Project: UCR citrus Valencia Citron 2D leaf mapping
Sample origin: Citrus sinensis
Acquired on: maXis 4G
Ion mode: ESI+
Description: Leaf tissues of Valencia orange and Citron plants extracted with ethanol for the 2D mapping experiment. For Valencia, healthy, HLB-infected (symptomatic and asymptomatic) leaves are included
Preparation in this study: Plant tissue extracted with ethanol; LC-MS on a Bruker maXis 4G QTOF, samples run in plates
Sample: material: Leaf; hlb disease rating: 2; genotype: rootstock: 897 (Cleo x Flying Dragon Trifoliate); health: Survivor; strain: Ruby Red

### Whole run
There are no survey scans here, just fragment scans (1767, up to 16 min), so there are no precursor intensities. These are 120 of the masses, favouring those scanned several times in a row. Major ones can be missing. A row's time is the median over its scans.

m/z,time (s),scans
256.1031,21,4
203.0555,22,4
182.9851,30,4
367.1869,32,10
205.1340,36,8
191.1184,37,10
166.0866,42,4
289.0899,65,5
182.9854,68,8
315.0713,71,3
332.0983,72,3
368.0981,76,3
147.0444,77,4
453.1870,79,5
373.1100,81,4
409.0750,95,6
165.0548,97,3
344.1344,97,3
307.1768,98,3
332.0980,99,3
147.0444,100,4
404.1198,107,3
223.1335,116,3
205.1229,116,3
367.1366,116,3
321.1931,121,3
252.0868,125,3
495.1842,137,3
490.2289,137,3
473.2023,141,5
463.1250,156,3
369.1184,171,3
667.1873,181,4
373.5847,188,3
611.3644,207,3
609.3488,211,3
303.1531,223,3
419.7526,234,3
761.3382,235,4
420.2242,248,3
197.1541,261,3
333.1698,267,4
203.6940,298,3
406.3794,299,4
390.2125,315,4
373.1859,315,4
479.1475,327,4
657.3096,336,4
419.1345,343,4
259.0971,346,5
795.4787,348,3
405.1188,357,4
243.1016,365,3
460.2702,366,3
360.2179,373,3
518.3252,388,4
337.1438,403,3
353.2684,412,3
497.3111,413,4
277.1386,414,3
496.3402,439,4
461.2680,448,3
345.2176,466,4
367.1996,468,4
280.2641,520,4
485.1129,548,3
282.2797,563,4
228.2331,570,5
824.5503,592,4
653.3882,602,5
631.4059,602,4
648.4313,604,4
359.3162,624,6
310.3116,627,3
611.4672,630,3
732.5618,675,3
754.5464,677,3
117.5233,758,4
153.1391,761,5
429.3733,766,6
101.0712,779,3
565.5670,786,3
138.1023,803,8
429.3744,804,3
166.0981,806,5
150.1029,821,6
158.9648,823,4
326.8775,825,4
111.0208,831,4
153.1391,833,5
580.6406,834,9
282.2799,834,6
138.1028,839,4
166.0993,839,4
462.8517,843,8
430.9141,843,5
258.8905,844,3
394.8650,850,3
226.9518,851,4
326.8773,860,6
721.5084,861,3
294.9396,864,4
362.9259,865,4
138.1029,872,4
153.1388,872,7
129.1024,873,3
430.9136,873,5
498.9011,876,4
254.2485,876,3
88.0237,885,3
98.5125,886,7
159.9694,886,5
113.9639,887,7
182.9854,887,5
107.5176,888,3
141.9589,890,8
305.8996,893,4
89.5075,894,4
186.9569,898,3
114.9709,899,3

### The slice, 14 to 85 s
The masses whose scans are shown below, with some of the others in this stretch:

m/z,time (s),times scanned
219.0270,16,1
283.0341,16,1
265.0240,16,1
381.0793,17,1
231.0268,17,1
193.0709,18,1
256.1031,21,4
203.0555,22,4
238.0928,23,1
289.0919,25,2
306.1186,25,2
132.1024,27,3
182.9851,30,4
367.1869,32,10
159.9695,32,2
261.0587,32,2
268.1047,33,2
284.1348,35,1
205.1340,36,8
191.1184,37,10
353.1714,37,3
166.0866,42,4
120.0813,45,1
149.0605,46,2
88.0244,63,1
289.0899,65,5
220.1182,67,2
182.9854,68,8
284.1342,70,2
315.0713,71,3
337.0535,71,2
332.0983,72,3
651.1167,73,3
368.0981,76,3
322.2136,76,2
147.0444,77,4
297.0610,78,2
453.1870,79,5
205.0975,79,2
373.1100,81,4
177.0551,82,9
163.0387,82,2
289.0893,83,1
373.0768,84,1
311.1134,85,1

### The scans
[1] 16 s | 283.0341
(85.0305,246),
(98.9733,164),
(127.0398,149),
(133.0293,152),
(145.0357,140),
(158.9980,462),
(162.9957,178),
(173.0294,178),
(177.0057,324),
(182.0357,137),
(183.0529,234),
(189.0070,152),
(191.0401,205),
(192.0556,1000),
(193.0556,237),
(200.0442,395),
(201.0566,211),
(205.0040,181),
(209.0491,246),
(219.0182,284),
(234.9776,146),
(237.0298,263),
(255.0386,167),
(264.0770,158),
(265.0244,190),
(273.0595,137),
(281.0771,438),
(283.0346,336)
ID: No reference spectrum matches. No confident formula. Losses from the precursor: H2O to 265.0244, CO to 255.0386, CH2O2 to 237.0298, CH2O2 + H2O to 219.0182. Low-mass fragments fit 127.0398 C6H7O3+.

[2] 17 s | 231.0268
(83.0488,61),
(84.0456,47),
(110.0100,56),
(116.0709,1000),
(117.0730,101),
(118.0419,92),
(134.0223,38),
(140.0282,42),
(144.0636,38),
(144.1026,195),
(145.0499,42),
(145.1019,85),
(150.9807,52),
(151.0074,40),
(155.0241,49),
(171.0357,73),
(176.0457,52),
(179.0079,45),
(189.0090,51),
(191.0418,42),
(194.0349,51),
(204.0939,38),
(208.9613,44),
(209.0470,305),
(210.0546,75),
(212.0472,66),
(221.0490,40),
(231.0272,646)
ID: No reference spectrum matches. No confident formula.

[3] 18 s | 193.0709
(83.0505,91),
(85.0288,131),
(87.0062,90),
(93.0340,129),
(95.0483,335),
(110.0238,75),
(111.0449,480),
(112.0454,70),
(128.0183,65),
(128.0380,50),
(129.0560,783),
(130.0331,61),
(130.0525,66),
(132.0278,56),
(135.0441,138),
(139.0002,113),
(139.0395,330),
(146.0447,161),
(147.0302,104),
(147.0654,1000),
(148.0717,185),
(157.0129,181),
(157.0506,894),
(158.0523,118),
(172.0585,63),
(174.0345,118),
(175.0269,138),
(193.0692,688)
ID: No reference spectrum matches. No confident formula. Losses from the precursor: 2 H2O to 157.0506, CH2O2 to 147.0654, 3 H2O to 139.0395, CH2O2 + H2O to 129.0560. Low-mass fragments fit 147.0654 C6H11O4+, 110.0238 C5H4NO2+, 85.0288 C4H5O2+.

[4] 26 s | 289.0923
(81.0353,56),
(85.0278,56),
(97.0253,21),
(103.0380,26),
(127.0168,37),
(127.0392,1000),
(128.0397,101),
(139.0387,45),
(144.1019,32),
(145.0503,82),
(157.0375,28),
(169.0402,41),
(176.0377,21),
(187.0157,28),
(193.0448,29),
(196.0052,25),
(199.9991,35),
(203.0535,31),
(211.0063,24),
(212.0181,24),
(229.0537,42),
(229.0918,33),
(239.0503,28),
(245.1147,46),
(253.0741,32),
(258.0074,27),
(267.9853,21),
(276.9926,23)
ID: Composition C12H17O8+; not identified further. Estimated probability 1.00.
Annotated peaks:
  m/z 85.0278 C4H5O2+
  m/z 127.0392 C6H7O3+
  m/z 139.0387 C7H7O3+
  m/z 145.0503 C6H9O4+

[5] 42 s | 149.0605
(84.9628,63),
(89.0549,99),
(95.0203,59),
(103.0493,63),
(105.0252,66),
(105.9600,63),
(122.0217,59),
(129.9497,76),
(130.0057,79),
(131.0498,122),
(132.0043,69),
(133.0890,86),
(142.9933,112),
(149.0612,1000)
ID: Tentative composition C9H9O2+. This scan alone may not settle the call.

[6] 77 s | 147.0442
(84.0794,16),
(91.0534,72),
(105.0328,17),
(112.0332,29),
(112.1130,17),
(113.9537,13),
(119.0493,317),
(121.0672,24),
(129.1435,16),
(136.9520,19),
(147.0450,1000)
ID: Composition C9H7O2+; not identified further. This scan alone may not settle the call. Estimated probability 0.98.
Annotated peaks:
  m/z 91.0534 C7H7+ loss of C2O2
  m/z 105.0328 C7H5O+ loss of C2H2O
  m/z 119.0493 C8H7O+ loss of CO
  m/z 147.0450 C9H7O2+ (precursor)

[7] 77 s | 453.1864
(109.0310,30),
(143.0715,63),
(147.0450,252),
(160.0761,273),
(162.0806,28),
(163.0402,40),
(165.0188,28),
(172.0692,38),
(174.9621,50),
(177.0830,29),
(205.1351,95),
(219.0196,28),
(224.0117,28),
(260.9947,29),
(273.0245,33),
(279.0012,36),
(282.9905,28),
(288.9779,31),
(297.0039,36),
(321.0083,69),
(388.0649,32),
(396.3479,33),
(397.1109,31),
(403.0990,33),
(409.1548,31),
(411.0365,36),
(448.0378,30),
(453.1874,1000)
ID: C21H29N2O9+; most likely C21H28N2O9 as [M+H]+. No structure assigned. This scan alone may not settle the call. Estimated probability 0.83.
Annotated peaks:
  m/z 143.0715 C7H11O3+
  m/z 147.0450 C9H7O2+
  m/z 160.0761 C10H10NO+
  m/z 163.0402 C9H7O3+
  m/z 165.0188 C8H5O4+
  m/z 273.0245 C10H9O9+
  m/z 453.1874 C21H29N2O9+ (precursor)
Chance of each structure for C21H28N2O9 [M+H]+:
  0.10 CN(C)CCc1c[nH]c2ccc(OC3OC(COC(=O)CC(=O)O)C(O)C(O)C3O)cc12 (in silico)
  0.05 CN(C)CCc1c[nH]c2cccc(OC3OC(COC(=O)CC(=O)O)C(O)C(O)C3O)c12 (in silico)
  0.85 none of these

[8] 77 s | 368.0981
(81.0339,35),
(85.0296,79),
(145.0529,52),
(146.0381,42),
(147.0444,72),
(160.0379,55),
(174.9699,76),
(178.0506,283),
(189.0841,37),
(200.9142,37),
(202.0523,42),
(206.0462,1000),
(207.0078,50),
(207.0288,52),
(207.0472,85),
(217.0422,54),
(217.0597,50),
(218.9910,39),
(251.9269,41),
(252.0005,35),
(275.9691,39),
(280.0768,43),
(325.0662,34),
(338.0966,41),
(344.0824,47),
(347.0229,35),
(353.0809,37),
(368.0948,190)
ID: Tentative composition C16H18NO9+.

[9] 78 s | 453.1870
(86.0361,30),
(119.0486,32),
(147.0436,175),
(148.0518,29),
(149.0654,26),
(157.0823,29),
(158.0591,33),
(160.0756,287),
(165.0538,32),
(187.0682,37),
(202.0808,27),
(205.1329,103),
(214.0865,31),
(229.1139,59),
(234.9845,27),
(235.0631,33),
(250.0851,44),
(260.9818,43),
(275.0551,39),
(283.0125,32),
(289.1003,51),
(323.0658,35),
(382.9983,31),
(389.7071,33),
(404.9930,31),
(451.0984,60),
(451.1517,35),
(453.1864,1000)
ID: C21H29N2O9+; most likely C21H28N2O9 as [M+H]+. No structure assigned. This scan alone may not settle the call. Estimated probability 0.90.
Annotated peaks:
  m/z 119.0486 C8H7O+
  m/z 147.0436 C9H7O2+
  m/z 148.0518 C9H8O2+•
  m/z 160.0756 C10H10NO+
  m/z 205.1329 C12H17N2O+
  m/z 214.0865 C13H12NO2+
  m/z 234.9845 C5H3N2O9+
  m/z 235.0631 C15H9NO2+•
  m/z 275.0551 C14H11O6+
  m/z 453.1864 C21H29N2O9+ (precursor)
Chance of each structure for C21H28N2O9 [M+H]+:
  0.10 CN(C)CCc1c[nH]c2ccc(OC3OC(COC(=O)CC(=O)O)C(O)C(O)C3O)cc12 (in silico)
  0.05 CN(C)CCc1c[nH]c2cccc(OC3OC(COC(=O)CC(=O)O)C(O)C(O)C3O)c12 (in silico)
  0.85 none of these

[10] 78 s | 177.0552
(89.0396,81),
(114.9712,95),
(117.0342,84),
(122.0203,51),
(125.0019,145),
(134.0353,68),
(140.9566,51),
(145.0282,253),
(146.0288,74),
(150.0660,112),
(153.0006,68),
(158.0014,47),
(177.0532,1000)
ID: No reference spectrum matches. No confident formula. Losses from the precursor: CH4O to 145.0282, C2H4O2 to 117.0342.

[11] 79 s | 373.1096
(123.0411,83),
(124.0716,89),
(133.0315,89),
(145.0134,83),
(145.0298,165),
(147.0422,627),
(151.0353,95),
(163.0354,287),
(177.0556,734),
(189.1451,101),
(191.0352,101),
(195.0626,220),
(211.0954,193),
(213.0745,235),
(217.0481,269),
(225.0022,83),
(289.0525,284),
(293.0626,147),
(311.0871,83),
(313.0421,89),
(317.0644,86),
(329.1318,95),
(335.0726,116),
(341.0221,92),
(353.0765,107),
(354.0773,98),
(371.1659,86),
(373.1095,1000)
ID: Tentative composition C14H22NaO10+. This scan alone may not settle the call. Estimated probability 0.79.
Annotated peaks:
  m/z 123.0411 C5H8NaO2+
  m/z 145.0134 C5H5O5+
  m/z 147.0422 C7H8NaO2+
  m/z 177.0556 C10H9O3+
  m/z 191.0352 C10H7O4+
  m/z 195.0626 C8H12NaO4+
  m/z 211.0954 C9H16NaO4+
  m/z 213.0745 C8H14NaO5+
  m/z 289.0525 C9H14NaO9+ loss of C5H8O
  m/z 373.1095 C14H22NaO10+ (precursor)

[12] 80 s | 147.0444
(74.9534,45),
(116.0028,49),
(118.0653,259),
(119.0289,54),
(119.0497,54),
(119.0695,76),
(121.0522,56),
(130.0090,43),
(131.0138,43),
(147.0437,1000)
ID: Tentative composition C9H7O2+.

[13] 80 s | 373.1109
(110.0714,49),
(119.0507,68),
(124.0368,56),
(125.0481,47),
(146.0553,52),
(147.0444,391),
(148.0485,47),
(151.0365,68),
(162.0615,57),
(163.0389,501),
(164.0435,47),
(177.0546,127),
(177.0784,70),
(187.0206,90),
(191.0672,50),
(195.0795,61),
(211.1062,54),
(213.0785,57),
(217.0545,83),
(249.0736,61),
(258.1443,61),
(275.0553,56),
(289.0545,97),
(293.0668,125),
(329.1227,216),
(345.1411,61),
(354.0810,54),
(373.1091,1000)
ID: Tentative composition C14H22NaO10+. This scan alone may not settle the call. Estimated probability 0.88.
Annotated peaks:
  m/z 147.0444 C9H7O2+
  m/z 151.0365 C6H8NaO3+
  m/z 163.0389 C9H7O3+
  m/z 177.0546 C10H9O3+
  m/z 249.0736 C11H14NaO5+
  m/z 289.0545 C9H14NaO9+ loss of C5H8O
  m/z 373.1091 C14H22NaO10+ (precursor)

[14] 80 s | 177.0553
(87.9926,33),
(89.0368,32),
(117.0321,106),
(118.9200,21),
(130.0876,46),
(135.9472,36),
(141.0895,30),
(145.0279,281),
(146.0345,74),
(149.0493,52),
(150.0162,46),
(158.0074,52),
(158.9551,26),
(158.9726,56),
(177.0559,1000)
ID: Tentative composition C10H9O3+.

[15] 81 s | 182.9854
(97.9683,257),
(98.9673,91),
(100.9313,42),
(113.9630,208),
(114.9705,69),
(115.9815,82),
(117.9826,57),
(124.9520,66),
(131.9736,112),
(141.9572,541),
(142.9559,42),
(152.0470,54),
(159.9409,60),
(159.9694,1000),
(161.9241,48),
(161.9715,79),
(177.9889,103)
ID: Reads as inorganic or metal-containing ion. Estimated probability 0.80.

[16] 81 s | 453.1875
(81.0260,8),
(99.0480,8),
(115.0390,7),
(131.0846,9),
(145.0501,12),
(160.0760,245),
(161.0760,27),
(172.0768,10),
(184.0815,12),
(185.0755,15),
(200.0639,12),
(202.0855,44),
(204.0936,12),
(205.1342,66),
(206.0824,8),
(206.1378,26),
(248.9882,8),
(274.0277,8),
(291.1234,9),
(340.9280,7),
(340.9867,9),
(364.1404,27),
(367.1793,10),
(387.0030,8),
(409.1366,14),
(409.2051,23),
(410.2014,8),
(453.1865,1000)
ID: C21H29N2O9+; most likely C21H28N2O9 as [M+H]+. No structure assigned. Estimated probability 0.89.
Annotated peaks:
  m/z 145.0501 C6H9O4+
  m/z 160.0760 C10H10NO+
  m/z 172.0768 C11H10NO+
  m/z 184.0815 C5H14NO6+
  m/z 205.1342 C12H17N2O+
  m/z 364.1404 C18H22NO7+ loss of C3H7NO2
  m/z 453.1865 C21H29N2O9+ (precursor)
Chance of each structure for C21H28N2O9 [M+H]+:
  0.12 CN(C)CCc1c[nH]c2ccc(OC3OC(COC(=O)CC(=O)O)C(O)C(O)C3O)cc12 (in silico)
  0.06 CN(C)CCc1c[nH]c2cccc(OC3OC(COC(=O)CC(=O)O)C(O)C(O)C3O)c12 (in silico)
  0.82 none of these

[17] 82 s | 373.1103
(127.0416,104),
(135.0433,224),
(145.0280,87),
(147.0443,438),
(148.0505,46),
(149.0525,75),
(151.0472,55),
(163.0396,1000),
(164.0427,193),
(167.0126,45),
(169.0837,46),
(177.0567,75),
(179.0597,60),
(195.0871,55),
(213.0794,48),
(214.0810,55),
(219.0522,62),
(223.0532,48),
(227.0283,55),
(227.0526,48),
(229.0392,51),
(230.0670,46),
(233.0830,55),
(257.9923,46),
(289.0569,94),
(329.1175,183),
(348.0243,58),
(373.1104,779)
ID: Tentative composition C14H22NaO10+. This scan alone may not settle the call. Estimated probability 0.85.
Annotated peaks:
  m/z 145.0280 C9H5O2+
  m/z 147.0443 C9H7O2+
  m/z 163.0396 C9H7O3+
  m/z 169.0837 C7H14NaO3+
  m/z 195.0871 C7H15O6+
  m/z 227.0526 C8H12NaO6+
  m/z 289.0569 C11H13O9+
  m/z 373.1104 C14H22NaO10+ (precursor)

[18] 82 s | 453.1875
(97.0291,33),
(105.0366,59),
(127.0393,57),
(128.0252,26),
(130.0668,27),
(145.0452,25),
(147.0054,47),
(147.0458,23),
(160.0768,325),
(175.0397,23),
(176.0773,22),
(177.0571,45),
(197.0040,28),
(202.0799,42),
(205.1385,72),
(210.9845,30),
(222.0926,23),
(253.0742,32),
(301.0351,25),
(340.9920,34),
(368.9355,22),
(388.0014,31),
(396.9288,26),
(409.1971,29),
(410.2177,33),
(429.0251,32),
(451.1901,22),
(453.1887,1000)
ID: C21H29N2O9+; most likely C21H28N2O9 as [M+H]+. No structure assigned. This scan alone may not settle the call. Estimated probability 0.90.
Annotated peaks:
  m/z 97.0291 C5H5O2+
  m/z 127.0393 C6H7O3+
  m/z 160.0768 C10H10NO+
  m/z 175.0397 C10H7O3+
  m/z 177.0571 C13H7N+•
  m/z 197.0040 C3H5N2O8+
  m/z 210.9845 C3H3N2O9+
  m/z 222.0926 C15H12NO+
  m/z 409.1971 C20H29N2O7+ loss of CO2
  m/z 453.1887 C21H29N2O9+ (precursor)
Chance of each structure for C21H28N2O9 [M+H]+:
  0.10 CN(C)CCc1c[nH]c2ccc(OC3OC(COC(=O)CC(=O)O)C(O)C(O)C3O)cc12 (in silico)
  0.05 CN(C)CCc1c[nH]c2cccc(OC3OC(COC(=O)CC(=O)O)C(O)C(O)C3O)c12 (in silico)
  0.85 none of these

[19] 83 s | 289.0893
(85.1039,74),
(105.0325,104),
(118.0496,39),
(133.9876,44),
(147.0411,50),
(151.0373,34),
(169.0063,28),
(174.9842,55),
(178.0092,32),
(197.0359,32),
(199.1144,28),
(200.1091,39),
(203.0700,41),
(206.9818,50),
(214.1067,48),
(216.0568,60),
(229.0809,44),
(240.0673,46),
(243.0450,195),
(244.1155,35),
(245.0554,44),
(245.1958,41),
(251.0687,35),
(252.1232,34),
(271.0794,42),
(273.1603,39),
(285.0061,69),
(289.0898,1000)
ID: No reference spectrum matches. No confident formula. Losses from the precursor: H2O to 271.0794. Low-mass fragments fit 118.0496 C4H8NO3+.

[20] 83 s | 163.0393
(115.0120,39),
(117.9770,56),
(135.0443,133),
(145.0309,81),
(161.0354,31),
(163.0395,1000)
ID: C9H7O3+; most likely C9H6O3 as [M+H]+. No structure assigned.

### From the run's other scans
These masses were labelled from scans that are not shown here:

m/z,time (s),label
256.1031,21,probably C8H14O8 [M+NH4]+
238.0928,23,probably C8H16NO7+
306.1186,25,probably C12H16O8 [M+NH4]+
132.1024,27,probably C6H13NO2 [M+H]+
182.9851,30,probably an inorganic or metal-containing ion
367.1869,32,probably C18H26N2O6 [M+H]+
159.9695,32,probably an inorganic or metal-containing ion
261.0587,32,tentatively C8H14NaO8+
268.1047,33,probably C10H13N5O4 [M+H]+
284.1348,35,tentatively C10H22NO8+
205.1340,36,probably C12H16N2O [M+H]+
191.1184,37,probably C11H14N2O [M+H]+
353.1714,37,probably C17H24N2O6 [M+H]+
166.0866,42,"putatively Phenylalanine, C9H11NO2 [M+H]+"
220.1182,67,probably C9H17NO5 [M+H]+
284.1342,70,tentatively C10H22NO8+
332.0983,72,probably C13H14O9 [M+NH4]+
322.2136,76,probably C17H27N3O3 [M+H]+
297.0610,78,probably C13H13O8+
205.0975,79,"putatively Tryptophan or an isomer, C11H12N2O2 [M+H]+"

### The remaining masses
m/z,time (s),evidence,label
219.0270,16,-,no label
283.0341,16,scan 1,no label
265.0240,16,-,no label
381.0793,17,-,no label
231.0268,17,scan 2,no label
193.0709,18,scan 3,no label
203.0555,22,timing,probably [M+H-2H2O]+ of the molecule that gives 256.1031 (C8H14O8)
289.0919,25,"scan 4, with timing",probably [M+H]+ of the molecule that gives 306.1186 (C12H16O8)
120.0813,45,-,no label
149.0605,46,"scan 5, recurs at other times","tentatively C9H9O2+ (perhaps background, or a peak's tail)"
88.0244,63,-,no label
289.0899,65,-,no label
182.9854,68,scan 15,probably an inorganic or metal-containing ion
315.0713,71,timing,probably [M+H]+ of the molecule that gives 332.0983 (C13H14O9)
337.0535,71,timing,probably [M+Na]+ of the molecule that gives 332.0983 (C13H14O9)
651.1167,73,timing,probably [2M+Na]+ of the molecule that gives 332.0983 (C13H14O9)
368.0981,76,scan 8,tentatively C16H18NO9+
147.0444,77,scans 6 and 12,probably C9H7O2+
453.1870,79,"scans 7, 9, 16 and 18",probably C21H28N2O9 [M+H]+
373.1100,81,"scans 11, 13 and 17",tentatively C14H22NaO10+
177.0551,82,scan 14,tentatively C10H9O3+
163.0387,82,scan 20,probably C9H6O3 [M+H]+
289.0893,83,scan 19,no label
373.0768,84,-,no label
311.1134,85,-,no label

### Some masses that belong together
- At 21 s, 2 masses probably come from one molecule, C8H14O8: 256.1031 [M+NH4]+ and 203.0555 [M+H-2H2O]+.
- At 25 s, 2 masses probably come from one molecule, C12H16O8: 306.1186 [M+NH4]+ and 289.0919 [M+H]+.
- At 72 s, 4 masses probably come from one molecule, C13H14O9: 332.0983 [M+NH4]+, 315.0713 [M+H]+, 337.0535 [M+Na]+ and 651.1167 [2M+Na]+.